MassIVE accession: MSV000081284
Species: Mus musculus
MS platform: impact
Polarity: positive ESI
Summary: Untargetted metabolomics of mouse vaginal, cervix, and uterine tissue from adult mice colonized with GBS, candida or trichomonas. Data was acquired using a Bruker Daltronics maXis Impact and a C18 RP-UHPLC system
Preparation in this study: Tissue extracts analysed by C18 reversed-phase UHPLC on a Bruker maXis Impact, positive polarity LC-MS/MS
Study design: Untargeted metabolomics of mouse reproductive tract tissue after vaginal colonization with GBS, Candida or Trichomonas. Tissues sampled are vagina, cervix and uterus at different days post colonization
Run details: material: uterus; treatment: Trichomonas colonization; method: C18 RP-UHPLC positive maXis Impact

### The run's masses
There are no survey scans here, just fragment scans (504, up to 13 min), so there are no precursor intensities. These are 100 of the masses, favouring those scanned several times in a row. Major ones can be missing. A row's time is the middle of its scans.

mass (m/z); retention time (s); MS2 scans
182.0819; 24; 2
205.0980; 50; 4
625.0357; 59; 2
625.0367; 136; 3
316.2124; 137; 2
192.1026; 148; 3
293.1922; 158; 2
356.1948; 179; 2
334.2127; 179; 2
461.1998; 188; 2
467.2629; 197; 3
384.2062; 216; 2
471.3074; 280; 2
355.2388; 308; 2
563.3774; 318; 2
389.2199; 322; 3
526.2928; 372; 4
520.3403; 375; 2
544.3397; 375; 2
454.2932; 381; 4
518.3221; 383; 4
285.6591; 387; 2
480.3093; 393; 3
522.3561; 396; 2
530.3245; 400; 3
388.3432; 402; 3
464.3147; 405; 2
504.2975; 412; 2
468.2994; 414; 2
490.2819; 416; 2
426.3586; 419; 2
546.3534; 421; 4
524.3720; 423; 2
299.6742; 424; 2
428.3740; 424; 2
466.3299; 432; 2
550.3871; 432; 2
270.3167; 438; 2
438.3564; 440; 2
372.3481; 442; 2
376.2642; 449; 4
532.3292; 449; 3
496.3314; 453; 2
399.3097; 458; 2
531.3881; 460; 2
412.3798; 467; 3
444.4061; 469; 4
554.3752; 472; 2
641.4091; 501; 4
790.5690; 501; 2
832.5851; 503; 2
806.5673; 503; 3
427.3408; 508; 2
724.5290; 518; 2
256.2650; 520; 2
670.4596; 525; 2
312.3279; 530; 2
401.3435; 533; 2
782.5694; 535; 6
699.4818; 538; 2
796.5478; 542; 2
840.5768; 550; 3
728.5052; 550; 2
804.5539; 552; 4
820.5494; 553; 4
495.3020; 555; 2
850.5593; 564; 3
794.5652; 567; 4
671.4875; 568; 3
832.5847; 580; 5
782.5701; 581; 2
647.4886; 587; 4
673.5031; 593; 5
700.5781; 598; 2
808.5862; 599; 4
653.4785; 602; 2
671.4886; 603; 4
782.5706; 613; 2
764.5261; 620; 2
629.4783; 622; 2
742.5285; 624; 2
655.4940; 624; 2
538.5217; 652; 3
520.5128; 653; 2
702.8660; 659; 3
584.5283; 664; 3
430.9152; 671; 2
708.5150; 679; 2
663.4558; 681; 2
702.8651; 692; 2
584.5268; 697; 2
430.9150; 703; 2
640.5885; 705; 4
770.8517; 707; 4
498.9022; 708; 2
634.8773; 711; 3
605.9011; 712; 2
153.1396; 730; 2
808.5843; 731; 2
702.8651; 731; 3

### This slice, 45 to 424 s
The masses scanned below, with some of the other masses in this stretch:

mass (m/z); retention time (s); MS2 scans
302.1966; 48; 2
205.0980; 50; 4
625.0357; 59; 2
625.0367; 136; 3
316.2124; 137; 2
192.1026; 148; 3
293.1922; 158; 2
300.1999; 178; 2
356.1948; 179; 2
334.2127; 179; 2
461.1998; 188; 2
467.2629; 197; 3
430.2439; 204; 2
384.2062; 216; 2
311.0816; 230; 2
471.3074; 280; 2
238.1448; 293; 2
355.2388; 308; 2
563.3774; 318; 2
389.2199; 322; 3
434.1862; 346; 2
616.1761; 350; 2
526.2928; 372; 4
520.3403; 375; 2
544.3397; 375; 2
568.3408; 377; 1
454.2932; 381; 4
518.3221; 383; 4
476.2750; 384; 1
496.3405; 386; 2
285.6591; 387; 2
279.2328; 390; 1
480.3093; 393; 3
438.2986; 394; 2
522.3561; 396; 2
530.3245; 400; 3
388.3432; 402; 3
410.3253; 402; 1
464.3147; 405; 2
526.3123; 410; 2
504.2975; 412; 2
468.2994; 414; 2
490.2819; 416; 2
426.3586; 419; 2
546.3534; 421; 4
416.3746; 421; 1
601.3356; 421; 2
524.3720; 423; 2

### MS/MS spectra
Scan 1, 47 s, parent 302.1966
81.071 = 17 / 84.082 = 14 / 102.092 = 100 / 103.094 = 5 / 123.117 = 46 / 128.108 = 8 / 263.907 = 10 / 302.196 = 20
Tentatively CC1(C)CC(OC(=O)CCC(=O)O)CC(C)(C)N1CCO (C15H27NO5, [M+H]+). (p = 0.65).
Chance of each structure for C15H27NO5 [M+H]+: CC1(C)CC(OC(=O)CCC(=O)O)CC(C)(C)N1CCO: 0.65 | CC1(C)CC(O)CC(C)(C)N1CCOC(=O)CCC(=O)O: 0.05 | CCON1C(C)(C)CC(OC(=O)CCC(=O)O)CC1(C)C: 0.04 | CC(O)N1C(C)(C)CC(OC(=O)CCC(=O)O)CC1(C)C: 0.03 | not listed: 0.23
Peak formulas, by exact mass: m/z 302.196 precursor | m/z 128.108 C7H14NO+ | m/z 123.117 C9H15+ | m/z 102.092 C5H12NO+ | m/z 84.082 C5H10N+ | m/z 81.071 C6H9+

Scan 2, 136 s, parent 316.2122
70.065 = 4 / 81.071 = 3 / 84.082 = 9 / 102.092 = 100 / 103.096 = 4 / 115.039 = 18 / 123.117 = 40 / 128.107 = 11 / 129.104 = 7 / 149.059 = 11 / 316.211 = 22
Ion C16H30NO5+, likely [M+H]+ of C16H29NO5; structure open. (p = 0.90). Likely class: Fatty Acyls.
Chance of each structure for C16H29NO5 [M+H]+: COC(=O)CCC(=O)OCCN1C(C)(C)CC(O)CC1(C)C: 0.11 | CC1(C)CC(OC(=O)CCCC(=O)O)CC(C)(C)N1CCO (in silico): 0.03 | COC(=O)CCC(=O)OC1CC(C)(C)N(CCO)C(C)(C)C1 (in silico): 0.03 | not listed: 0.83
Peak formulas, by exact mass: m/z 316.211 precursor | m/z 128.107 C7H14NO+ | m/z 123.117 C9H15+ | m/z 115.039 C5H7O3+ | m/z 102.092 C5H12NO+ | m/z 84.082 C5H10N+ | m/z 70.065 C4H8N+

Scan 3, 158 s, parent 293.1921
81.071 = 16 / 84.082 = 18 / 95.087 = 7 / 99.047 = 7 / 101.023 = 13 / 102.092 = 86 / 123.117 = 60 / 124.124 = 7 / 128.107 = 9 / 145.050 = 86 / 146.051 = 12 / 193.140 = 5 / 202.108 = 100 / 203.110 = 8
Low-mass fragments fit 95.087 C7H11+, 84.082 C5H10N+, 81.071 C6H9+. Commonly read as 84.082 (lysine or pipecolate immonium), though other structures fit.

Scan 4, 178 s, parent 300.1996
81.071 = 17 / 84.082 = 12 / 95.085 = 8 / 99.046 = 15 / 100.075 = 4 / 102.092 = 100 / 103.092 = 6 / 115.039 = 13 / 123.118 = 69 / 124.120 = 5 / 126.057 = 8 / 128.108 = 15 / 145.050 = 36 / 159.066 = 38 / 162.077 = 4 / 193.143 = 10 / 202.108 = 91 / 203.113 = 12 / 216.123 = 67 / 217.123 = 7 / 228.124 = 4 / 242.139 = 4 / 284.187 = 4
Reads as magnesium adduct ion (MgC12H31NO4Na+). (p = 0.56)

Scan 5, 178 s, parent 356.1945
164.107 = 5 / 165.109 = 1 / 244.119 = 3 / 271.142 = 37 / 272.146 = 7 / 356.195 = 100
Ion C18H27N3NaO3+, likely [M+Na]+ of C18H27N3O3; structure open. This ion alone may not settle the call. (p = 0.85).
Peak formulas, by exact mass: m/z 356.195 precursor | m/z 271.142 C14H20N2NaO2+ (loss of C4H7NO) | m/z 164.107 C10H14NO+

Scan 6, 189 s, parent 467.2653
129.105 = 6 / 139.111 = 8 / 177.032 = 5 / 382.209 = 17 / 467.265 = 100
Tentative composition C24H36N4NaO4+. This scan alone may not settle the call.

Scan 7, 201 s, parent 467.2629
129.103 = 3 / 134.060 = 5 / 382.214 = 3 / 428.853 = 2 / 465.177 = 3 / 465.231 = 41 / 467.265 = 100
Tentative composition C24H36N4NaO4+. This scan alone may not settle the call.

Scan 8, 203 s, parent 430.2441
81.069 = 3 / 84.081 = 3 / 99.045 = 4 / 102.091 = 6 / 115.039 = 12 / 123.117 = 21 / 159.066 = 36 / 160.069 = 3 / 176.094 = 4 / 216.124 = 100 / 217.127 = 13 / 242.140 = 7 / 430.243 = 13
[M+H]+ of C21H35NO8, probably COC(=O)CCC(=O)OCCN1C(C)(C)CC(OC(=O)CCC(=O)OC)CC1(C)C. (p = 0.78). Likely class: Carboxylic acids and derivatives.
Chance of each structure for C21H35NO8 [M+H]+: COC(=O)CCC(=O)OCCN1C(C)(C)CC(OC(=O)CCC(=O)OC)CC1(C)C: 0.78 | not listed: 0.22
Peak formulas, by exact mass: m/z 430.243 precursor | m/z 242.140 C12H20NO4+ | m/z 216.124 C10H18NO4+ | m/z 159.066 C7H11O4+ (piece *CCOC(=O)CCC(=O)OC) | m/z 123.117 C9H15+ | m/z 115.039 C5H7O3+ (piece *C(=O)CCC(=O)OC) | m/z 102.091 C5H12NO+

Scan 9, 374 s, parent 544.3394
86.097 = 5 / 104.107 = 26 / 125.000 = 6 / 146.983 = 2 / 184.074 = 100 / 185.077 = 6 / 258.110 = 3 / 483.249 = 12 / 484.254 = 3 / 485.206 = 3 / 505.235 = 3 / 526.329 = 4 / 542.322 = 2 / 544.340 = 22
Probably LPC 20:4, C28H50NO7P, as [M+H]+. (p = 0.73).
Peak formulas, by exact mass: m/z 544.340 precursor | m/z 184.074 C5H15NO4P+ | m/z 125.000 C2H6O4P+ | m/z 104.107 C5H14NO+ | m/z 86.097 C5H12N+

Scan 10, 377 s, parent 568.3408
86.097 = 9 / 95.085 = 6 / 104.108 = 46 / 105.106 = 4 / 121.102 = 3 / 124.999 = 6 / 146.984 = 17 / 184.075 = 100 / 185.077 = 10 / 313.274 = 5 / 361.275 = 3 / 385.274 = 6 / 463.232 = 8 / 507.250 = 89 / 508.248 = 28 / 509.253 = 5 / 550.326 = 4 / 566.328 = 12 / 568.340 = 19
Probably LPC 22:6, C30H50NO7P, as [M+H]+. (p = 0.84).
Peak formulas, by exact mass: m/z 568.340 precursor | m/z 313.274 C19H37O3+ | m/z 184.075 C5H15NO4P+ | m/z 146.984 C4H4O4P+ | m/z 104.108 C5H14NO+ | m/z 95.085 C7H11+ | m/z 86.097 C5H12N+

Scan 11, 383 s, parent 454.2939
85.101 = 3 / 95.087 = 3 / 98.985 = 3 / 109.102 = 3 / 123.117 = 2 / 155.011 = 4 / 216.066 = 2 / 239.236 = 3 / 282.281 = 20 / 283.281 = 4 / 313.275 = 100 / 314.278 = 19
LPE 16:0, C21H44NO7P, [M+H]+; lysophosphatidylethanolamine by its class-specific fragments.
Peak formulas, by exact mass: m/z 313.275 C19H37O3+ | m/z 282.281 C18H36NO+ | m/z 155.011 C3H8O5P+

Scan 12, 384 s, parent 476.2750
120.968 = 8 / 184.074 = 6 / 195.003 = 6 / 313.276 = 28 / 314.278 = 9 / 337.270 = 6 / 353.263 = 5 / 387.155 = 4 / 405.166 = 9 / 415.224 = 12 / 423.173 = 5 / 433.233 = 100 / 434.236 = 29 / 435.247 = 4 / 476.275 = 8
Appears at about the same time as scan 11, and the two masses fit one molecule, C21H44NO7P, as [M+H]+ there and [M+Na]+ here. Tentatively the lipid LPE 16:0 (C21H44NO7P, [M+Na]+). (p = 0.60).
Peak formulas, by exact mass: m/z 476.275 precursor | m/z 433.233 C19H39NaO7P+ (loss of C2H5N) | m/z 415.224 C19H37NaO6P+ (loss of C2H7NO) | m/z 313.276 C19H37O3+ | m/z 195.003 C3H9NaO6P+

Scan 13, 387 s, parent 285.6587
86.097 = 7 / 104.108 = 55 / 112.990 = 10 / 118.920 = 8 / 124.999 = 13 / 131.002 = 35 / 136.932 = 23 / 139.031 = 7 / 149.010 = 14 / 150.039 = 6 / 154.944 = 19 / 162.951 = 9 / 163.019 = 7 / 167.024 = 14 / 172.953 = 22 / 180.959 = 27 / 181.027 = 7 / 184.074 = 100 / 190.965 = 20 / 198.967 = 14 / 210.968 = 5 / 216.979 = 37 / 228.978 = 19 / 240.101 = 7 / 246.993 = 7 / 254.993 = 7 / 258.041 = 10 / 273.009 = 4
Likely inorganic or metal-containing ion. This scan alone may not settle the call. (p = 0.71)

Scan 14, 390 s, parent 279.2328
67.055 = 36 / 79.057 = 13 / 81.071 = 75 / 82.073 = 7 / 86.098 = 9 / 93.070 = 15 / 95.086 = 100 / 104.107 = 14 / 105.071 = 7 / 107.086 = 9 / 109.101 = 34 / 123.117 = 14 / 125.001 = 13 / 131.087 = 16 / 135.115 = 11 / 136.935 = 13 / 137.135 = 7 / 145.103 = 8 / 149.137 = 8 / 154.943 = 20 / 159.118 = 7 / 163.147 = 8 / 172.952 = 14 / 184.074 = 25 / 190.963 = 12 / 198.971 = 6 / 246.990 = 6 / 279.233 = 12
Probably FA 18:3, C18H30O2, as [M+H]+. (p = 0.76).
Peak formulas, by exact mass: m/z 279.233 precursor | m/z 145.103 C11H13+ | m/z 131.087 C10H11+ | m/z 123.117 C9H15+ | m/z 109.101 C8H13+ | m/z 107.086 C8H11+ | m/z 105.071 C8H9+ | m/z 95.086 C7H11+ | m/z 93.070 C7H9+ | m/z 81.071 C6H9+ | m/z 67.055 C5H7+

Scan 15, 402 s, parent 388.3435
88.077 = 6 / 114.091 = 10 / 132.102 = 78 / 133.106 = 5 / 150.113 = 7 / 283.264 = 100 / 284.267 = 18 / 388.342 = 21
Likely 2-[bis(2-hydroxyethyl)amino]ethyl hexadecanoate, CCCCCCCCCCCCCCCC(=O)OCCN(CCO)CCO or a close isomer (C22H45NO4, [M+H]+). (p = 0.71). Likely class: Fatty Acyls.
Peak formulas, by exact mass: m/z 388.342 precursor | m/z 283.264 C18H35O2+ | m/z 150.113 C6H16NO3+ | m/z 132.102 C6H14NO2+ | m/z 114.091 C6H12NO+ | m/z 88.077 C4H10NO+

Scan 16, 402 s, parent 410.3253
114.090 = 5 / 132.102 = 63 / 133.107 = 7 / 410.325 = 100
Elutes with scan 15, and the two masses fit one molecule, C22H45NO4, as [M+H]+ there and [M+Na]+ here. So this ion is probably C22H45NNaO4+.
Chance of each structure for C22H45NO4 [M+Na]+: 2-[bis(2-hydroxyethyl)amino]ethyl hexadecanoate, CCCCCCCCCCCCCCCC(=O)OCCN(CCO)CCO: 0.46 | not listed: 0.54
Peak formulas, by exact mass: m/z 410.325 precursor | m/z 132.102 C6H14NO2+

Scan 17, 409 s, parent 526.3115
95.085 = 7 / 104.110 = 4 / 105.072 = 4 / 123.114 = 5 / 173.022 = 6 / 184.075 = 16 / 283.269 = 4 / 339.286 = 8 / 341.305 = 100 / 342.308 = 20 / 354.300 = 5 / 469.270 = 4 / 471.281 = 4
Tentatively the lipid LPS 18:0 (C24H48NO9P, [M+H]+). (p = 0.58).
Peak formulas, by exact mass: m/z 354.300 C21H40NO3+ | m/z 341.305 C21H41O3+ | m/z 184.075 C5H15NO4P+ | m/z 173.022 C3H10O6P+ | m/z 105.072 C8H9+ | m/z 95.085 C7H11+

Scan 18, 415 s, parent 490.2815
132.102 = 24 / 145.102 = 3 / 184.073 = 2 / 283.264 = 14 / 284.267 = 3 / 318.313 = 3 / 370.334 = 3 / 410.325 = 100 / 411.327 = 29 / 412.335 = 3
Ion C22H45NNaO7S+, likely [M+Na]+ of C22H45NO7S; structure open. (p = 0.83).
Chance of each structure for C22H45NO7S [M+Na]+: CCCCCCCCCCCCCCCC(=O)OCCN(CCO)CCOS(=O)(=O)O (in silico): 0.20 | not listed: 0.80
Peak formulas, by exact mass: m/z 410.325 C22H45NNaO4+ (loss of SO3) | m/z 283.264 C18H35O2+ | m/z 132.102 C6H14NO2+

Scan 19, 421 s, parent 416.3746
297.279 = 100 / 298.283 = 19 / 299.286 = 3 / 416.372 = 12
Tentative composition C24H50NO4+. (p = 0.75).
Chance of each structure for C24H50NO4 [M]+: CCCCCCCCCCCCCCCCC(=O)OCC[N+](C)(CCO)CCO (in silico): 0.11 | not listed: 0.89
Peak formulas, by exact mass: m/z 416.372 precursor | m/z 297.279 C19H37O2+

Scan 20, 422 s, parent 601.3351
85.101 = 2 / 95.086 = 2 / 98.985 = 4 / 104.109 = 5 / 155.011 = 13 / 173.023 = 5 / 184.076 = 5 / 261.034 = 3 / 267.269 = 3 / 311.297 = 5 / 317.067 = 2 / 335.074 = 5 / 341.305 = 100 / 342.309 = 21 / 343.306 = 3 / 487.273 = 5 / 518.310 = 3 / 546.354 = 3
Probably LPI 18:0, C27H53O12P, as [M+H]+. (p = 0.76).
Peak formulas, by exact mass: m/z 341.305 C21H41O3+ | m/z 335.074 C9H20O11P+ | m/z 311.297 C20H39O2+ | m/z 155.011 C3H8O5P+ | m/z 98.985 H4O4P+

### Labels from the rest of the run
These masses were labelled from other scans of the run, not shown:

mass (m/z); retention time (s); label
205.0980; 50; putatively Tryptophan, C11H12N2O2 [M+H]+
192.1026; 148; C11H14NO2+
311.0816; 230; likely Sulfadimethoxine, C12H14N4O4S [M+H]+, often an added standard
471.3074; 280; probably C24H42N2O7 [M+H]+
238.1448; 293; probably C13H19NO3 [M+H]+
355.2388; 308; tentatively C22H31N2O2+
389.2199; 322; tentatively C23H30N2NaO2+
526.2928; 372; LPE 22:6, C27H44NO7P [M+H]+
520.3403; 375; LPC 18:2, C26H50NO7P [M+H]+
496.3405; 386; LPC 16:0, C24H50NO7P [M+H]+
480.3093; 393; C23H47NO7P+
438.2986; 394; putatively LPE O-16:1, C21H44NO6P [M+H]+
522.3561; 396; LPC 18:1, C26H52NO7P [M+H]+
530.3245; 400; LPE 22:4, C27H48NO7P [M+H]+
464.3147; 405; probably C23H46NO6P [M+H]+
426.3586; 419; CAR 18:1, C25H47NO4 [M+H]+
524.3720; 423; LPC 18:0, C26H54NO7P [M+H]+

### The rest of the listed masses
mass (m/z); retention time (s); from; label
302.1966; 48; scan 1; tentatively CC1(C)CC(OC(=O)CCC(=O)O)CC(C)(C)N1CCO, C15H27NO5 [M+H]+, usually a lab contaminant
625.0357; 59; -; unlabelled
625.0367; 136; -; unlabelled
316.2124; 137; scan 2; probably C16H29NO5 [M+H]+
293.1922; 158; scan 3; unlabelled
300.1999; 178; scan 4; probably a magnesium adduct ion
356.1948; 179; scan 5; probably C18H27N3O3 [M+Na]+
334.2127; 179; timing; probably [M+H]+ of the molecule that gives 356.1948 (C18H27N3O3)
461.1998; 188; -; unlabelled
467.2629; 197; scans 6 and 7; tentatively C24H36N4NaO4+
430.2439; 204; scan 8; likely COC(=O)CCC(=O)OCCN1C(C)(C)CC(OC(=O)CCC(=O)OC)CC1(C)C, C21H35NO8 [M+H]+, usually a lab contaminant
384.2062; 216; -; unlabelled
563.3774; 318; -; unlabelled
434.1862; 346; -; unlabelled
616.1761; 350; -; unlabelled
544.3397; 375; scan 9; likely LPC 20:4, C28H50NO7P [M+H]+
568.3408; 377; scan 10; likely LPC 22:6, C30H50NO7P [M+H]+
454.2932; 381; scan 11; LPE 16:0, C21H44NO7P [M+H]+
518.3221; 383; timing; probably [M+Na]+ of the molecule that gives 496.3405 (LPC 16:0)
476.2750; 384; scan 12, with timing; probably [M+Na]+ of the molecule that gives 454.2932 (LPE 16:0)
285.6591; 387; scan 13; probably an inorganic or metal-containing ion
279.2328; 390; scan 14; likely FA 18:3, C18H30O2 [M+H]+
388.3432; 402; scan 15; likely 2-[bis(2-hydroxyethyl)amino]ethyl hexadecanoate or an isomer, C22H45NO4 [M+H]+, usually a lab contaminant
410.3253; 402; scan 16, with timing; probably [M+Na]+ of the molecule that gives 388.3432 (C22H45NO4), usually a lab contaminant
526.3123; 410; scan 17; tentatively LPS 18:0, C24H48NO9P [M+H]+
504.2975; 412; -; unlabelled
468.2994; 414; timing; probably [M+H]+ of the molecule that gives 490.2819 (C22H45NO7S)
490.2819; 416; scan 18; probably C22H45NO7S [M+Na]+
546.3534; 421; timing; probably [M+Na]+ of the molecule that gives 524.3720 (LPC 18:0)
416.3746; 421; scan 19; tentatively C24H50NO4+
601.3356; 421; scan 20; likely LPI 18:0, C27H53O12P [M+H]+

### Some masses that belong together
- At 179 s, 2 masses probably come from one molecule, C18H27N3O3: 356.1948 [M+Na]+ and 334.2127 [M+H]+.
- At 381 s, 2 masses probably come from one molecule, LPE 16:0 (C21H44NO7P): 454.2932 [M+H]+ and 476.2750 [M+Na]+.
- At 386 s, 2 masses probably come from one molecule, LPC 16:0 (C24H50NO7P): 496.3405 [M+H]+ and 518.3221 [M+Na]+.
- At 402 s, 2 masses probably come from one molecule, likely 2-[bis(2-hydroxyethyl)amino]ethyl hexadecanoate or an isomer (C22H45NO4), usually a lab contaminant: 388.3432 [M+H]+ and 410.3253 [M+Na]+.
- At 416 s, 2 masses probably come from one molecule, C22H45NO7S: 490.2819 [M+Na]+ and 468.2994 [M+H]+.
- At 423 s, 2 masses probably come from one molecule, LPC 18:0 (C26H54NO7P): 524.3720 [M+H]+ and 546.3534 [M+Na]+.